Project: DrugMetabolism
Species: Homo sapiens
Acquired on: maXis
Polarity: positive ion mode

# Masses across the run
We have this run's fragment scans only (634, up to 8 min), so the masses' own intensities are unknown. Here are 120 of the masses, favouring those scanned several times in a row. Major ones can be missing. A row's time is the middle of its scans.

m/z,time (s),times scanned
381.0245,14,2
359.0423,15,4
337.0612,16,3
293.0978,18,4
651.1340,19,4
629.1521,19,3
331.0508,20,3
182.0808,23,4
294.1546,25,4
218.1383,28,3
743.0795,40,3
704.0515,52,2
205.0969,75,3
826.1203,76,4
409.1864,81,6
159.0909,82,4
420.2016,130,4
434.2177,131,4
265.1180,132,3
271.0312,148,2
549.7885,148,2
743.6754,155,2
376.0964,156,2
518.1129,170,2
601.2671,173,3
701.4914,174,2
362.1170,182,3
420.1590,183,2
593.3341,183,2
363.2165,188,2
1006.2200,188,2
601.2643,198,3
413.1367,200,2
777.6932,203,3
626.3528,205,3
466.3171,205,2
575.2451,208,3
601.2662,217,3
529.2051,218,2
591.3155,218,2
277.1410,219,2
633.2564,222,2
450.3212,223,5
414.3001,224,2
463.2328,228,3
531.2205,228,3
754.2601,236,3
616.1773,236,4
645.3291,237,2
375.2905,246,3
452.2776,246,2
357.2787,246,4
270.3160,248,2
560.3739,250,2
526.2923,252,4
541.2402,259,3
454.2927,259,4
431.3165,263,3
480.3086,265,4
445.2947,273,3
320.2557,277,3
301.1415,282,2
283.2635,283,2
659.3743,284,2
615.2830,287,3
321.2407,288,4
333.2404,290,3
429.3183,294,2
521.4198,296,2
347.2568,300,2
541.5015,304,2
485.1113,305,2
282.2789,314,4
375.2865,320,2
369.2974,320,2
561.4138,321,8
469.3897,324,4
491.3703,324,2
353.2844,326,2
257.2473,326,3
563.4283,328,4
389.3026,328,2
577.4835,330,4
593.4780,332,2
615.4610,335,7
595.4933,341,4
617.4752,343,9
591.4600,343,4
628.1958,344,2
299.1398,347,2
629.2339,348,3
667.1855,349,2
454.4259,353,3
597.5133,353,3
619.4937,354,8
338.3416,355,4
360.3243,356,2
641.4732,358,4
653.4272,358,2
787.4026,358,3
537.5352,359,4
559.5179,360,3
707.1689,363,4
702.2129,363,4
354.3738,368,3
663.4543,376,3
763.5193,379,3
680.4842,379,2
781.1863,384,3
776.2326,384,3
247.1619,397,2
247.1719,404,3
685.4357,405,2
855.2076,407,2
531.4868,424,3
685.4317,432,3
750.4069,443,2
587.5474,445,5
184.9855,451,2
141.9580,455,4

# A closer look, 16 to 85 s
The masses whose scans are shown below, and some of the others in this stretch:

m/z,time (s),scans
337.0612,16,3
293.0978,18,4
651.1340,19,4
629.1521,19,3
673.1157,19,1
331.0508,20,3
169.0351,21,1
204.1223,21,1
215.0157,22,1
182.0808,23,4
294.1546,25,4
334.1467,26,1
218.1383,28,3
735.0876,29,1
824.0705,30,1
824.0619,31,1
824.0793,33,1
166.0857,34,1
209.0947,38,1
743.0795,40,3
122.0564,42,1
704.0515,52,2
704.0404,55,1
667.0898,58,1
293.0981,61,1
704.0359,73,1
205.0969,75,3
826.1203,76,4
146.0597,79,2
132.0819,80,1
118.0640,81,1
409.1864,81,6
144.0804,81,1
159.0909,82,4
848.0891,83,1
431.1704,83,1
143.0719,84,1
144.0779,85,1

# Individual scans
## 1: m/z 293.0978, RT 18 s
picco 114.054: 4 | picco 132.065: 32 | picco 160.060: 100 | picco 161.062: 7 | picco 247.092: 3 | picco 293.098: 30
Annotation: EDTA, C10H16N2O8, [M+H]+, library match (level 2). SMILES O=C(O)CN(CCN(CC(=O)O)CC(=O)O)CC(=O)O. (Organic acids and derivatives > Carboxylic acids and derivatives).
Peak formulas, by exact mass: m/z 293.098 C10H17N2O8+ (precursor); m/z 247.092 C9H15N2O6+; m/z 160.060 C6H10NO4+ from *CCN(CC(=O)O)CC(=O)O; m/z 132.065 C5H10NO3+; m/z 114.054 C5H8NO2+

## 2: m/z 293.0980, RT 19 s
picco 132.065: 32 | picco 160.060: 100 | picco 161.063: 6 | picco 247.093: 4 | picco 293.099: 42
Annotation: Level 2: EDTA | C10H16N2O8 | [M+H]+ | O=C(O)CN(CCN(CC(=O)O)CC(=O)O)CC(=O)O. Compound class: Carboxylic acids and derivatives.
Peak formulas, by exact mass: m/z 293.099 C10H17N2O8+ (precursor); m/z 247.093 C9H15N2O6+; m/z 160.060 C6H10NO4+ from *CCN(CC(=O)O)CC(=O)O; m/z 132.065 C5H10NO3+

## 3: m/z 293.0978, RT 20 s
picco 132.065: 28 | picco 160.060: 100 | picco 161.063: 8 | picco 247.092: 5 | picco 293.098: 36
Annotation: Putatively EDTA (C10H16N2O8, [M+H]+): C(C(=O)O)N(CCN(CC(=O)O)CC(=O)O)CC(=O)O. Compound class: Carboxylic acids and derivatives.
Peak formulas, by exact mass: m/z 293.098 C10H17N2O8+ (precursor); m/z 247.092 C9H15N2O6+; m/z 160.060 C6H10NO4+ from *CCN(CC(=O)O)CC(=O)O; m/z 132.065 C5H10NO3+

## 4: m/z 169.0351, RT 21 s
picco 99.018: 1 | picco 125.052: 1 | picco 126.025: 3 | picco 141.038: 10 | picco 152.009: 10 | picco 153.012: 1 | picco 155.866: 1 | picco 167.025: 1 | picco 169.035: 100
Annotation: Composition C5H5N4O3+; not identified further. Confidence 1.00. Likely class: Imidazopyrimidines.
Peak formulas, by exact mass: m/z 169.035 C5H5N4O3+ (precursor); m/z 141.038 C4H5N4O2+; m/z 99.018 C3H3N2O2+

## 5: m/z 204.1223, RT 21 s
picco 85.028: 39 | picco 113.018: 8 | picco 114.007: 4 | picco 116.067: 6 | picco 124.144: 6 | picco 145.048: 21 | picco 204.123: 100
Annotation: Composition C9H18NO4+; not identified further. Confidence 1.00.
Peak formulas, by exact mass: m/z 204.123 C9H18NO4+ (precursor); m/z 145.048 C6H9O4+; m/z 85.028 C4H5O2+

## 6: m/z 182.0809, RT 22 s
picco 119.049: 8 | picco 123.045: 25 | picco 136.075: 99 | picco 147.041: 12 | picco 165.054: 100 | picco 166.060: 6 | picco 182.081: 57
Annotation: [M+H]+ of Tyrosine (C9H11NO3); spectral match. NC(Cc1ccc(O)cc1)C(=O)O. (Organic acids and derivatives > Carboxylic acids and derivatives).
Peak formulas, by exact mass: m/z 182.081 C9H12NO3+ (precursor); m/z 165.054 C9H9O3+; m/z 136.075 C8H10NO+; m/z 123.045 C7H7O2+; m/z 119.049 C8H7O+

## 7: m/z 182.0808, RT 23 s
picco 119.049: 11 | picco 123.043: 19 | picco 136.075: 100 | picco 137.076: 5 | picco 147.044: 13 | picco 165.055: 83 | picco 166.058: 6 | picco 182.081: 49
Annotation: Putatively Tyrosine (C9H11NO3, [M+H]+): NC(Cc1ccc(O)cc1)C(=O)O. Compound class: Organic acids and derivatives > Carboxylic acids and derivatives.
Peak formulas, by exact mass: m/z 182.081 C9H12NO3+ (precursor); m/z 165.055 C9H9O3+; m/z 147.044 C9H7O2+; m/z 136.075 C8H10NO+; m/z 123.043 C7H7O2+; m/z 119.049 C8H7O+

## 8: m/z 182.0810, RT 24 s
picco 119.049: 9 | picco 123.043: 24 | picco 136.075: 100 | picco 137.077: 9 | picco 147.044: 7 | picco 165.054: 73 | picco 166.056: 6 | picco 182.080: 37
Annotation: [M+H]+ of Tyrosine (C9H11NO3); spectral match. NC(Cc1ccc(O)cc1)C(=O)O. Compound class: Organic acids and derivatives / Carboxylic acids and derivatives.
Peak formulas, by exact mass: m/z 182.080 C9H12NO3+ (precursor); m/z 165.054 C9H9O3+; m/z 147.044 C9H7O2+; m/z 136.075 C8H10NO+; m/z 123.043 C7H7O2+; m/z 119.049 C8H7O+

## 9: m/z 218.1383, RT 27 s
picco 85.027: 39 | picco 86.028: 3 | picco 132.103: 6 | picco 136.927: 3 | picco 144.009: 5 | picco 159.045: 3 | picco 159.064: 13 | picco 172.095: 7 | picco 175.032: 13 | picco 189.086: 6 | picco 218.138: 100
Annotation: Composition C10H20NO4+; not identified further. Confidence 1.00.
Peak formulas, by exact mass: m/z 218.138 C10H20NO4+ (precursor); m/z 172.095 C8H14NO3+; m/z 159.064 C7H11O4+; m/z 132.103 C6H14NO2+; m/z 85.027 C4H5O2+

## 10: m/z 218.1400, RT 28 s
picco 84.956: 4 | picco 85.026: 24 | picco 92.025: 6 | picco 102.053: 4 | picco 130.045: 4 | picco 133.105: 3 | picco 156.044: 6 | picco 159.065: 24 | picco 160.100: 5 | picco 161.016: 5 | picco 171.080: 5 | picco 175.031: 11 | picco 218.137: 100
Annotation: Composition C10H20NO4+; not identified further. This scan alone may not settle the call.

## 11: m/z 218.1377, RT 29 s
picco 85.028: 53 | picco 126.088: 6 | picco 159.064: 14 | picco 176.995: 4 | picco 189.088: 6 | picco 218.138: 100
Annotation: Composition C10H20NO4+; not identified further. Confidence 0.92.
Peak formulas, by exact mass: m/z 218.138 C10H20NO4+ (precursor); m/z 159.064 C7H11O4+; m/z 85.028 C4H5O2+

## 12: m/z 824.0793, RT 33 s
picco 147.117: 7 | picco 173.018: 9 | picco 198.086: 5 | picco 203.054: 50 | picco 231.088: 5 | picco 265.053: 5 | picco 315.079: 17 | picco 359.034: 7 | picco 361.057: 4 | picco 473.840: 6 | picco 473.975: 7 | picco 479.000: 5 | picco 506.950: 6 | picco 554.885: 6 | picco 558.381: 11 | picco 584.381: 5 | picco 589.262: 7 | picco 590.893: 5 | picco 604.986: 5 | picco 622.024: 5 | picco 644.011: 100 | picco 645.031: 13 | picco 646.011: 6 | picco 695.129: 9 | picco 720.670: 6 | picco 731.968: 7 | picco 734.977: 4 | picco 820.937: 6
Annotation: Mass differences fit C6H12O6 to 644.011. By mass alone: 147.117 C11H15+.

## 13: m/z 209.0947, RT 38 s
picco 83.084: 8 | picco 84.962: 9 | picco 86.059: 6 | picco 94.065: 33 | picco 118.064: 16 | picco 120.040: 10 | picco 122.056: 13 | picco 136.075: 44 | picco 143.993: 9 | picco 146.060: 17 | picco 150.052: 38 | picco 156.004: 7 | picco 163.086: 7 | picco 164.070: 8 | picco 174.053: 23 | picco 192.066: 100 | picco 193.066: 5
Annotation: C10H12N2O3, seen as [M+H]+; assigned to Kynurenine, Nc1ccccc1C(=O)CC(N)C(=O)O. Confidence 0.95. Likely class: Organooxygen compounds.
Peak formulas, by exact mass: m/z 192.066 C10H10NO3+; m/z 174.053 C10H8NO2+; m/z 164.070 C9H10NO2+; m/z 163.086 C9H11N2O+; m/z 146.060 C9H8NO+; m/z 136.075 C8H10NO+ from *CC(=O)c1ccccc1N; m/z 118.064 C8H8N+; m/z 94.065 C6H8N+ from *c1ccccc1N; m/z 86.059 C4H8NO+; m/z 83.084 C6H11+
Candidates for C10H12N2O3 [M+H]+, with the chance of each: 0.95 Kynurenine, Nc1ccccc1C(=O)CC(N)C(=O)O; 0.05 not listed

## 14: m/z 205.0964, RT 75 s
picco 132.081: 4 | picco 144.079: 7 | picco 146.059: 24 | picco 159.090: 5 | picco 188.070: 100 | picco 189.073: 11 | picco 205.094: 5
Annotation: Level 2: Tryptophan | C11H12N2O2 | [M+H]+ | NC(Cc1c[nH]c2ccccc12)C(=O)O Could also be O=C(O)CNCc1c[nH]c2ccccc12. Belongs to Organoheterocyclic compounds / Indoles and derivatives.
Peak formulas, by exact mass: m/z 188.070 C11H10NO2+; m/z 159.090 C10H11N2+; m/z 146.059 C9H8NO+; m/z 144.079 C10H10N+; m/z 132.081 C9H10N+

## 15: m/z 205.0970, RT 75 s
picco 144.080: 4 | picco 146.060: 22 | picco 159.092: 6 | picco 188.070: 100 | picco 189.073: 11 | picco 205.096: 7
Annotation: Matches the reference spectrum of Tryptophan. Formula C11H12N2O2, ion [M+H]+, structure NC(Cc1c[nH]c2ccccc12)C(=O)O. Could also be O=C(O)CNCc1c[nH]c2ccccc12. Class: Indoles and derivatives.
Peak formulas, by exact mass: m/z 205.096 C11H13N2O2+ (precursor); m/z 188.070 C11H10NO2+; m/z 159.092 C10H11N2+; m/z 146.060 C9H8NO+; m/z 144.080 C10H10N+

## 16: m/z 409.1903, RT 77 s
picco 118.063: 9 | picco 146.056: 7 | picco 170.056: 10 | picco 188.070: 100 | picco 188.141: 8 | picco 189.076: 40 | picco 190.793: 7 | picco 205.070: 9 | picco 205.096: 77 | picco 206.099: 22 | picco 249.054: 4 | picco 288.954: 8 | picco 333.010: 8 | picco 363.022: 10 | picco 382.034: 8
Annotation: Composition C22H25N4O4+; not identified further. Confidence 0.99. Likely class: Indoles and derivatives.
Peak formulas, by exact mass: m/z 249.054 C16H9O3+; m/z 205.096 C11H13N2O2+; m/z 205.070 C9H9N4O2+; m/z 188.141 C13H18N+; m/z 188.070 C11H10NO2+; m/z 146.056 C4H8N3O3+

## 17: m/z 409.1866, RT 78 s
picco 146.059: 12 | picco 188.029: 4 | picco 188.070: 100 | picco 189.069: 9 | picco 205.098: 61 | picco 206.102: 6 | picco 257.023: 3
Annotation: Composition C22H25N4O4+; not identified further. Confidence 0.99. Likely class: Indoles and derivatives.
Peak formulas, by exact mass: m/z 205.098 C11H13N2O2+; m/z 189.069 C15H9+; m/z 188.070 C11H10NO2+; m/z 146.059 C9H8NO+

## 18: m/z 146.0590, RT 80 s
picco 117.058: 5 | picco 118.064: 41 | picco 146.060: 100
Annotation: Composition C9H8NO+; not identified further. Confidence 0.92.
Peak formulas, by exact mass: m/z 146.060 C9H8NO+ (precursor); m/z 118.064 C8H8N+

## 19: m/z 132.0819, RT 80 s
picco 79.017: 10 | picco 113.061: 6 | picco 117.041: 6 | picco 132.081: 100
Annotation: Composition C9H10N+; not identified further. Possibly formed in the source.

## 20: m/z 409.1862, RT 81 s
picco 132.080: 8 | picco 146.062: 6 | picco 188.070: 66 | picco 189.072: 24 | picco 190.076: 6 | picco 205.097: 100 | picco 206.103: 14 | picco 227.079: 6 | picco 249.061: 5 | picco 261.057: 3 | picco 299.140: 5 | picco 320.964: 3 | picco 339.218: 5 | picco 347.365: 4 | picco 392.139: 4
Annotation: Composition C22H25N4O4+; not identified further. Confidence 0.99. Likely class: Indoles and derivatives.
Peak formulas, by exact mass: m/z 249.061 C10H9N4O4+; m/z 227.079 C13H11N2O2+; m/z 205.097 C11H13N2O2+; m/z 188.070 C11H10NO2+; m/z 132.080 C9H10N+

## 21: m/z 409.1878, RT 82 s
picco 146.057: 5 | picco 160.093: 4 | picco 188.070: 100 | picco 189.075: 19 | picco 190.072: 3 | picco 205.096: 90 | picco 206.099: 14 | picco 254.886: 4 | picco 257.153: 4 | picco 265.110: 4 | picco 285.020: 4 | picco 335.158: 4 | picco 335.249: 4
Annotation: Composition C22H25N4O4+; not identified further. Confidence 0.99. Likely class: Indoles and derivatives.
Peak formulas, by exact mass: m/z 205.096 C11H13N2O2+; m/z 188.070 C11H10NO2+

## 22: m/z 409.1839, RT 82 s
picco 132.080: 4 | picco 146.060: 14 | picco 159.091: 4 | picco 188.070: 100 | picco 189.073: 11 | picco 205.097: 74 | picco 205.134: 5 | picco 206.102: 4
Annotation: Composition C22H25N4O4+; not identified further. Confidence 0.99. Likely class: Indoles and derivatives.
Peak formulas, by exact mass: m/z 205.134 C12H17N2O+; m/z 205.097 C11H13N2O2+; m/z 188.070 C11H10NO2+; m/z 146.060 C9H8NO+

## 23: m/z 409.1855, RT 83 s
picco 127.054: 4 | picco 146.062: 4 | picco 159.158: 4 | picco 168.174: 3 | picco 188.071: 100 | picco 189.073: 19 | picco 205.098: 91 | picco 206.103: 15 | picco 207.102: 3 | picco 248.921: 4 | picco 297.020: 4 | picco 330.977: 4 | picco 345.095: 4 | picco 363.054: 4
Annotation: Composition C22H25N4O4+; not identified further. Confidence 0.99. Likely class: Indoles and derivatives.
Peak formulas, by exact mass: m/z 205.098 C11H13N2O2+; m/z 188.071 C11H10NO2+

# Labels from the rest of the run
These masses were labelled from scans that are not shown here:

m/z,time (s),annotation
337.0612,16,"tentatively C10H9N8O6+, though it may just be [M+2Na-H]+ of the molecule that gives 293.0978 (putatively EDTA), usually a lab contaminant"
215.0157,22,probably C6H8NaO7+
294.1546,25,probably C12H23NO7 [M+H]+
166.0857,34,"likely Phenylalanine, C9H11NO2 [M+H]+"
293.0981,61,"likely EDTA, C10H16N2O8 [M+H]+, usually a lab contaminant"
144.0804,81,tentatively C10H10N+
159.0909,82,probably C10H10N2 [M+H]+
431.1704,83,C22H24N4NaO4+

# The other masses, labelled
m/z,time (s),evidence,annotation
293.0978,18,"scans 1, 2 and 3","putatively EDTA, C10H16N2O8 [M+H]+, usually a lab contaminant"
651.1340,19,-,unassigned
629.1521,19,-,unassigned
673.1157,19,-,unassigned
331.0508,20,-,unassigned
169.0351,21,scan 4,C5H5N4O3+
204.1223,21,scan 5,C9H18NO4+
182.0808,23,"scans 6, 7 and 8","putatively Tyrosine, C9H11NO3 [M+H]+"
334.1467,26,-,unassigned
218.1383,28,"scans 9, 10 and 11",C10H20NO4+
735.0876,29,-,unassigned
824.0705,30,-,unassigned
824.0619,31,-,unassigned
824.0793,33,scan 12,unassigned
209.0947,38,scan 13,"Kynurenine, C10H12N2O3 [M+H]+"
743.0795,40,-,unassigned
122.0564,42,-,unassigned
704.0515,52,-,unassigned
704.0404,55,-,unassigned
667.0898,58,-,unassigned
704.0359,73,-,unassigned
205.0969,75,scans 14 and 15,"putatively Tryptophan or an isomer, C11H12N2O2 [M+H]+"
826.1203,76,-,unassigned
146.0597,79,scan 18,C9H8NO+
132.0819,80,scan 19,probably C9H10N+
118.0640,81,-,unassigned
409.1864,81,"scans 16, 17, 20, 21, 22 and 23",C22H25N4O4+
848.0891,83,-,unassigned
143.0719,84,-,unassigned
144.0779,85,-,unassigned